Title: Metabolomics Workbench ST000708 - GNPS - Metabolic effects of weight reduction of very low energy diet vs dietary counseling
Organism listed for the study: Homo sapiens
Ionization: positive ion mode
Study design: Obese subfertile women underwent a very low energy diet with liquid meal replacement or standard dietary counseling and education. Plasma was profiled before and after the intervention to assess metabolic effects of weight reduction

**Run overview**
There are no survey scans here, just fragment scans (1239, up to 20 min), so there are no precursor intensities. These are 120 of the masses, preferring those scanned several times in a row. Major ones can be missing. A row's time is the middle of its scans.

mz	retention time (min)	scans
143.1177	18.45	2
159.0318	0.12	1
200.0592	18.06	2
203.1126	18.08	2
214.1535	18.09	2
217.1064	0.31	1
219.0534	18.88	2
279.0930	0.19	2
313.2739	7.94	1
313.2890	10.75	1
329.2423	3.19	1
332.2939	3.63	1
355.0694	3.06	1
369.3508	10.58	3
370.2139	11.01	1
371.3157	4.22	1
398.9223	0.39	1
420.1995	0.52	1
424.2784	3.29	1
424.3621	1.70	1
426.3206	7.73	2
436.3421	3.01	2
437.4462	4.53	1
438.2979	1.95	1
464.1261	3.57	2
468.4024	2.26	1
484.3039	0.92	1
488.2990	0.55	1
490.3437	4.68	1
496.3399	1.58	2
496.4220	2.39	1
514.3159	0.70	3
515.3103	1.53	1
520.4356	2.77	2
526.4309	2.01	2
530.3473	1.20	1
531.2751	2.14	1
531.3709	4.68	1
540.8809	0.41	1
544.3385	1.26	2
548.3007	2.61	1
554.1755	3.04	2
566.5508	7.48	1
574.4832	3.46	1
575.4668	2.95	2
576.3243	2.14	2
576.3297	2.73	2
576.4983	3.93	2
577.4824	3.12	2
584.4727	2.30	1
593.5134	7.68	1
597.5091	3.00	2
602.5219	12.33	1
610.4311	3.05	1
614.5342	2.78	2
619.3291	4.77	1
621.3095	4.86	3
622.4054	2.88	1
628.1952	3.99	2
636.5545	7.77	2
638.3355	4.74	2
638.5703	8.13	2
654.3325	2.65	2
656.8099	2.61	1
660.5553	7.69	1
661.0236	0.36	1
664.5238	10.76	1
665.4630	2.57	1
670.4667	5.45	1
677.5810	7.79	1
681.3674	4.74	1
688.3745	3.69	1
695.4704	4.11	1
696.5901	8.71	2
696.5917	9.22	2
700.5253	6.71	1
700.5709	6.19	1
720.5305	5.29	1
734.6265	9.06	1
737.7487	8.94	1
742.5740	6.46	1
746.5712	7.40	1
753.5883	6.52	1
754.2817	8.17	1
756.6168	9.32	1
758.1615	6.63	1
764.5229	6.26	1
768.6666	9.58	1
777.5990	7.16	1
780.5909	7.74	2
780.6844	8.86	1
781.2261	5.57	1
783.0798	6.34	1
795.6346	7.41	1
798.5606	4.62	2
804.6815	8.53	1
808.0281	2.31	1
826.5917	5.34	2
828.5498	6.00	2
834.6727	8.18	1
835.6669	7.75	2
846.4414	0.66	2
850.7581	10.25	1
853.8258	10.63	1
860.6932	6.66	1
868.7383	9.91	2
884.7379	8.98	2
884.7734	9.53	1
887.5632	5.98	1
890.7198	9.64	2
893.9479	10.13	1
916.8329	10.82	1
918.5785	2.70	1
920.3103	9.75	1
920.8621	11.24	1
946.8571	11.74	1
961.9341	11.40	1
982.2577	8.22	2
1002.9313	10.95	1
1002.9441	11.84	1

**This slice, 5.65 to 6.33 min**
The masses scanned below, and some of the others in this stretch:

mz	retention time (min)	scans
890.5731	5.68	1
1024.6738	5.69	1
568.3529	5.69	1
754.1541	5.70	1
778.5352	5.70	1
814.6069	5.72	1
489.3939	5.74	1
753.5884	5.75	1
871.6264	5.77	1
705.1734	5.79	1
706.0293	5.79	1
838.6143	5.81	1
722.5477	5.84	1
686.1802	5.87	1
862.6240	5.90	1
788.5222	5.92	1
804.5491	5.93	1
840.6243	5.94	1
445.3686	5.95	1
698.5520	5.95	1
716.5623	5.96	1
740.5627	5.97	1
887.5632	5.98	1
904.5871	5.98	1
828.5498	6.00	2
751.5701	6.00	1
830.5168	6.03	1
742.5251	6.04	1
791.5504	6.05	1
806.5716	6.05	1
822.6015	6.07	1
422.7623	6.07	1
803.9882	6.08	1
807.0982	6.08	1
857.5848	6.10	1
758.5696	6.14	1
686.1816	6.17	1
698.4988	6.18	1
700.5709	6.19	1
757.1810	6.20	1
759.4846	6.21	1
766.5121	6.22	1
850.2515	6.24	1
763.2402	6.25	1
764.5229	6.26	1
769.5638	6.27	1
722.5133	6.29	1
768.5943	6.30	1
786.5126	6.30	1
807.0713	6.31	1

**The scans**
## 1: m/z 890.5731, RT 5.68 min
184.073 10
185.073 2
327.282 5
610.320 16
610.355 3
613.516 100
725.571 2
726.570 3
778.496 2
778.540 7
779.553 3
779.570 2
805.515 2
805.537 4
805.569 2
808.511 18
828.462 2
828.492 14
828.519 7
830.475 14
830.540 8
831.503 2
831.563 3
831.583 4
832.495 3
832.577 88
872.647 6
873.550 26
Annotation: The ion is C46H85NO13P+. Class: Glycerophospholipids.
Peak formulas, by exact mass:
  184.073 C5H15NO4P+
  613.516 C40H69O4+
  808.511 C44H75NO10P+
  873.550 C46H82O13P+

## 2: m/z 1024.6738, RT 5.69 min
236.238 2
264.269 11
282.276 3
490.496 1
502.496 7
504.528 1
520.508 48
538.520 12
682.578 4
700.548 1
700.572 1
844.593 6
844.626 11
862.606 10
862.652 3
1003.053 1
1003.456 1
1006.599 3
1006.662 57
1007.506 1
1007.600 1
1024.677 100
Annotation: Likely formula C52H97NO18 ([M+H]+, ion C52H98NO18+). Class: Sphingolipids.
Peak formulas, by exact mass:
  264.269 C18H34N+
  502.496 C34H64NO+
  844.626 C50H86NO9+
  1006.662 C52H96NO17+
  1024.677 C52H98NO18+ (precursor)
Ranked candidates for C52H97NO18 [M+H]+:
  0.27 CCCCCCCCCCCCCC=CC(O)C(COC1OC(CO)C(OC2OC(CO)C(OC3OC(CO)C(O)C(O)C3O)C(O)C2O)C(O)C1O)NC(=O)CCCCCCCCCCCCCCC
  0.07 iGb3Cer d18:1/16:0, CCCCCCCCCCCCCC=CC(O)C(COC1OC(CO)C(OC2OC(CO)C(O)C(OC3OC(CO)C(O)C(O)C3O)C2O)C(O)C1O)NC(=O)CCCCCCCCCCCCCCC
  0.04 CCCCCCCCCCCCCC=CC(O)C(COC1OC(COC2OC(COC3OC(CO)C(O)C(O)C3O)C(O)C(O)C2O)C(O)C(O)C1O)NC(=O)CCCCCCCCCCCCCCC
  0.62 something else

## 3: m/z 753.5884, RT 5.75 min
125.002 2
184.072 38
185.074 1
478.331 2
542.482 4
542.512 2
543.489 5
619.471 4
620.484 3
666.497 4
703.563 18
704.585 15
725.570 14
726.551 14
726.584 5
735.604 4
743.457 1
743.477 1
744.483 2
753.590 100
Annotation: Tentative formulas, best first: C43H82N2O6P+, score 0.22.

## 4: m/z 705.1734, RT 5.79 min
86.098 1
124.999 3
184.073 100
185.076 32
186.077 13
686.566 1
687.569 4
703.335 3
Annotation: Tentative formulas, best first: C29H34N2NaO17+, score 0.14.

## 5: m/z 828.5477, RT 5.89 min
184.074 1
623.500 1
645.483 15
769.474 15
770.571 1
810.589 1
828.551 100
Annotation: Likely formula C46H80NO8P ([M+Na]+, ion C46H80NNaO8P+). Class: Glycerophospholipids.
Peak formulas, by exact mass:
  769.474 C43H71NaO8P+
  828.551 C46H80NNaO8P+ (precursor)

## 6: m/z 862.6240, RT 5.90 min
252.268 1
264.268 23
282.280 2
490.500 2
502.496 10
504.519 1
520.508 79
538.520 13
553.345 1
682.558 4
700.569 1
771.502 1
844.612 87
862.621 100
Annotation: Hex2Cer 18:1;O2/16:0, C46H87NO13, [M+H]+ (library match). Class: dihexosylceramide.
Peak formulas, by exact mass:
  252.268 C17H34N+
  264.268 C18H34N+
  282.280 C18H36NO+
  502.496 C34H64NO+
  520.508 C34H66NO2+
  538.520 C34H68NO3+
  682.558 C40H76NO7+
  844.612 C46H86NO12+
  862.621 C46H88NO13+ (precursor)

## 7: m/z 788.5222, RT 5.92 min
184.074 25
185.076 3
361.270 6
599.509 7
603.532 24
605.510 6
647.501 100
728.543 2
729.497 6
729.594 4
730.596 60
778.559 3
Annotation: Best ion formula, uncertain: C45H75NO8P+.

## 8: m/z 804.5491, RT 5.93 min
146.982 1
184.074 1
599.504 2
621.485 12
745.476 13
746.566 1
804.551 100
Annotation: Likely formula C44H80NO8P ([M+Na]+, ion C44H80NNaO8P+). Class: Glycerophospholipids.
Peak formulas, by exact mass:
  146.982 C2H5NaO4P+
  745.476 C41H71NaO8P+
  804.551 C44H80NNaO8P+ (precursor)

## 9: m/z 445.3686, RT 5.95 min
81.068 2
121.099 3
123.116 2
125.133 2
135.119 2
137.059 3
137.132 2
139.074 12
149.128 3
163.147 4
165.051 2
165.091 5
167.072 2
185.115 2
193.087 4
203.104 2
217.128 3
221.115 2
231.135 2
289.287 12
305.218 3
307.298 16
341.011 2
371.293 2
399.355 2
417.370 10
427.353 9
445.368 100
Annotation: Tentative formulas, best first: C29H49O3+, score 0.67. Under C29H49O3+: assigned product ions: 417.370 C28H49O2+, 371.293 C25H39O2+, 307.298 C21H39O+, 289.287 C21H37+, 193.087 C11H13O3+, 165.091 C10H13O2+, 139.074 C8H11O2+, 137.132 C10H17+, 137.059 C8H9O2+, 125.133 C9H17+, 123.116 C9H15+.

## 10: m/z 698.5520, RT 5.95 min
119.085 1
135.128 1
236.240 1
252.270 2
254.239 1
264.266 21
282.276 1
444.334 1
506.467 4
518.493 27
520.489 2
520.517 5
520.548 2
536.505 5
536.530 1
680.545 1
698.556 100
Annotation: The fragments point to hexosylceramide: HexCer 18:1;O2/16:1, C40H75NO8, [M+H]+.
Peak formulas, by exact mass:
  252.270 C17H34N+
  518.493 C34H64NO2+
  520.489 C37H62N+
  536.505 C34H66NO3+
  698.556 C40H76NO8+ (precursor)

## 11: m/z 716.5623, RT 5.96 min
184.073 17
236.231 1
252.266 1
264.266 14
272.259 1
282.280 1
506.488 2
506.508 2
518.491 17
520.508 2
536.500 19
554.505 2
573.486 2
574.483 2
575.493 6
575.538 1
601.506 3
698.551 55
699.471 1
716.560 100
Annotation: Level 4: C40H77NO9 | [M+H]+.
Peak formulas, by exact mass:
  518.491 C34H64NO2+
  520.508 C34H66NO2+
  536.500 C34H66NO3+
  698.551 C40H76NO8+
  716.560 C40H78NO9+ (precursor)

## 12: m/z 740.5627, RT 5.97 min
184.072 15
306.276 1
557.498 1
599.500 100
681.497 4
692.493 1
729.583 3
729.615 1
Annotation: The ion is C42H79NO7P+.
Peak formulas, by exact mass:
  184.072 C5H15NO4P+
  599.500 C39H67O4+

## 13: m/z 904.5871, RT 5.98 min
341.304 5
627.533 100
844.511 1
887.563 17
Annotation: Likely formula C47H83O13P ([M+NH4]+, ion C47H87NO13P+). Class: Glycerophospholipids.
Peak formulas, by exact mass:
  341.304 C21H41O3+
  627.533 C41H71O4+
  887.563 C47H84O13P+

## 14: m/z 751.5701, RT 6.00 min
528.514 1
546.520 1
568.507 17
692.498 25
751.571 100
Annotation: Lipid SM 36:2;O2 (C41H81N2O6P, [M+Na]+); chains and positions are not fixed.
Peak formulas, by exact mass:
  692.498 C38H72NNaO6P+
  751.571 C41H81N2NaO6P+ (precursor)

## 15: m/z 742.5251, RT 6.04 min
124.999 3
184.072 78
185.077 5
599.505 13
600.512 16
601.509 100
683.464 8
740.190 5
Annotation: The ion is C41H75NO8P+. Class: Glycerophospholipids. What was isolated is the M+2 isotope of that ion.

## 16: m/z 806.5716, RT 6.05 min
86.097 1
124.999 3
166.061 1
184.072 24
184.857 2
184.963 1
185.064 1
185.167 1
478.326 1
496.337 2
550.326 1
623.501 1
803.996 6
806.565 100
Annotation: Comes out with scan 5, and together they fit one molecule, C46H80NO8P, as [M+Na]+ there and [M+H]+ here. phosphatidylcholine; PC 38:6; C46H80NO8P; [M+H]+.
Peak formulas, by exact mass:
  86.097 C5H12N+
  124.999 C2H6O4P+
  184.072 C5H15NO4P+
  496.337 C24H51NO7P+
  550.326 C30H49NO6P+
  806.565 C46H81NO8P+ (precursor)

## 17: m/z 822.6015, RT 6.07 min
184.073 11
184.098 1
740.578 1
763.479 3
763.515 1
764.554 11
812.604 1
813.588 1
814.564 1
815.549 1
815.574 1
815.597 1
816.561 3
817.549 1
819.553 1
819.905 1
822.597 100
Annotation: Best ion formula, uncertain: C47H85NO8P+. This scan alone may not settle the call.
Peak formulas, by exact mass:
  184.073 C5H15NO4P+
  184.098 C9H14NO3+
  764.554 C44H79NO7P+
  822.597 C47H85NO8P+ (precursor)

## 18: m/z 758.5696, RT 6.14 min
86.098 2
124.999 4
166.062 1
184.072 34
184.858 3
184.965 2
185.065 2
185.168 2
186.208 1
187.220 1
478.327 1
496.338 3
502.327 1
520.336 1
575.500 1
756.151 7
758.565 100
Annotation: Level 3: PC 34:2 | C42H80NO8P | [M+H]+.
Peak formulas, by exact mass:
  124.999 C2H6O4P+
  184.072 C5H15NO4P+
  496.338 C24H51NO7P+
  502.327 C26H49NO6P+
  758.565 C42H81NO8P+ (precursor)

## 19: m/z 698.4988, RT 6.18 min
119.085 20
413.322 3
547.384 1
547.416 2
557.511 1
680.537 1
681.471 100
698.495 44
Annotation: Best ion formula, uncertain: C42H68NO7+.
Peak formulas, by exact mass:
  119.085 C9H11+
  681.471 C42H65O7+
  698.495 C42H68NO7+ (precursor)
Ranked candidates for C42H64O7 [M+NH4]+:
  0.14 CCCCCCCCCCCCCCCCCC(=O)OCC(O)C1OC(c2ccc(C)c(C)c2)OC2COC(c3ccc(C)c(C)c3)OC21
  0.86 something else

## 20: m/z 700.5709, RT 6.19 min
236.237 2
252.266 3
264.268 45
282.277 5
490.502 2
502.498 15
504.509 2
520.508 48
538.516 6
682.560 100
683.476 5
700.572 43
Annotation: Level 3: HexCer 18:1;O2/16:0 | C40H77NO8 | [M+H]+. Double-bond positions are not determined.
Peak formulas, by exact mass:
  264.268 C18H34N+
  282.277 C18H36NO+
  502.498 C34H64NO+
  520.508 C34H66NO2+
  538.516 C34H68NO3+
  682.560 C40H76NO7+
  700.572 C40H78NO8+ (precursor)

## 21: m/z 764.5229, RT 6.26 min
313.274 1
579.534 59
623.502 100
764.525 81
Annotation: The ion is C43H75NO8P+. Class: Glycerophospholipids. This scan alone may not settle the call.
Peak formulas, by exact mass:
  579.534 C37H71O4+
  623.502 C41H67O4+
  764.525 C43H75NO8P+ (precursor)

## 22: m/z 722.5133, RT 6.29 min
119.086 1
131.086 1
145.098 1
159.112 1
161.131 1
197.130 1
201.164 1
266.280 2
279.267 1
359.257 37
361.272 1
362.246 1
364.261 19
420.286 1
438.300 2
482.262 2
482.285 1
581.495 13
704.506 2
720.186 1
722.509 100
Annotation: Likely formula C41H72NO7P ([M+H]+, ion C41H73NO7P+). Class: Glycerophospholipids.
Peak formulas, by exact mass:
  359.257 C23H35O3+
  438.300 C21H45NO6P+
  581.495 C39H65O3+
  722.509 C41H73NO7P+ (precursor)

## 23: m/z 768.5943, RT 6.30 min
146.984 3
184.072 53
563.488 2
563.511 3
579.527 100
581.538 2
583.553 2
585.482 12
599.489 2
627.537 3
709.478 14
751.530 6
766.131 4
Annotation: Likely formula C44H82NO7P ([M+H]+, ion C44H83NO7P+).
Peak formulas, by exact mass:
  184.072 C5H15NO4P+

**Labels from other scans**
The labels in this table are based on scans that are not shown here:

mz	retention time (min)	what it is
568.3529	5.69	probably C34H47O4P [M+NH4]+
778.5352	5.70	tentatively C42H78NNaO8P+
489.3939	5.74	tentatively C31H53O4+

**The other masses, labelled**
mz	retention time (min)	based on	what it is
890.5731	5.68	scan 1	C46H85NO13P+
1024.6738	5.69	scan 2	probably C52H97NO18 [M+H]+
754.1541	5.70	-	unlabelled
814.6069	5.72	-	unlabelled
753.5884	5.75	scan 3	unlabelled
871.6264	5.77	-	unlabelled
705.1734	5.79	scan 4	unlabelled
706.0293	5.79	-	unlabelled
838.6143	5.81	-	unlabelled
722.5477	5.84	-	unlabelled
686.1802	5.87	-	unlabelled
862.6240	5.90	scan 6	putatively Hex2Cer 18:1;O2/16:0, C46H87NO13 [M+H]+
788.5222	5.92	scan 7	tentatively C45H75NO8P+
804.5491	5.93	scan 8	probably C44H80NO8P [M+Na]+
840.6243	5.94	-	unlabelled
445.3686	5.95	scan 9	unlabelled
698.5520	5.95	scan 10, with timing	HexCer 18:1;O2/16:1, C40H75NO8 [M+H]+, though it may just be [M+H-H2O]+ of the molecule that gives 716.5623 (C40H77NO9)
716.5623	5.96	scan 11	probably C40H77NO9 [M+H]+
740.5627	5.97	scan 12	C42H79NO7P+
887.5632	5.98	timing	probably [M+H]+ of the molecule that gives 904.5871 (C47H83O13P)
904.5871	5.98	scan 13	probably C47H83O13P [M+NH4]+
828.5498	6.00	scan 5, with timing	probably [M+Na]+ of the molecule that gives 806.5716 (PC 38:6)
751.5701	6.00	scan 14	SM 36:2;O2, C41H81N2O6P [M+Na]+
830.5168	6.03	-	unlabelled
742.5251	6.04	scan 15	perhaps an isotope peak of C41H75NO8P+
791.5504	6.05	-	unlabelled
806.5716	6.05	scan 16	PC 38:6, C46H80NO8P [M+H]+
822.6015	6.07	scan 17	tentatively C47H85NO8P+
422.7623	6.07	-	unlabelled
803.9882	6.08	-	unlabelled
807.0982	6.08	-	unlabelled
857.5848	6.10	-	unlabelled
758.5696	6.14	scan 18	PC 34:2, C42H80NO8P [M+H]+
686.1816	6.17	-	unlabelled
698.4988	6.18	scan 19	tentatively C42H68NO7+
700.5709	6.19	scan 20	HexCer 18:1;O2/16:0, C40H77NO8 [M+H]+
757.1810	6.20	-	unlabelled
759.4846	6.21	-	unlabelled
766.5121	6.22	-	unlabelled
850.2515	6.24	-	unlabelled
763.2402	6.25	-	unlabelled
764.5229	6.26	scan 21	probably C43H75NO8P+
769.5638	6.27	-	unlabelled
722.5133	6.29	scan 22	probably C41H72NO7P [M+H]+
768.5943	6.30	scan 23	probably C44H82NO7P [M+H]+
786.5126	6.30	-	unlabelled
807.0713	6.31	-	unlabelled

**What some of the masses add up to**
- At 5.98 min, 2 masses probably come from one molecule, C47H83O13P: 904.5871 [M+NH4]+ and 887.5632 [M+H]+.
- At 6.05 min, 2 masses probably come from one molecule, PC 38:6 (C46H80NO8P): 806.5716 [M+H]+ and 828.5498 [M+Na]+.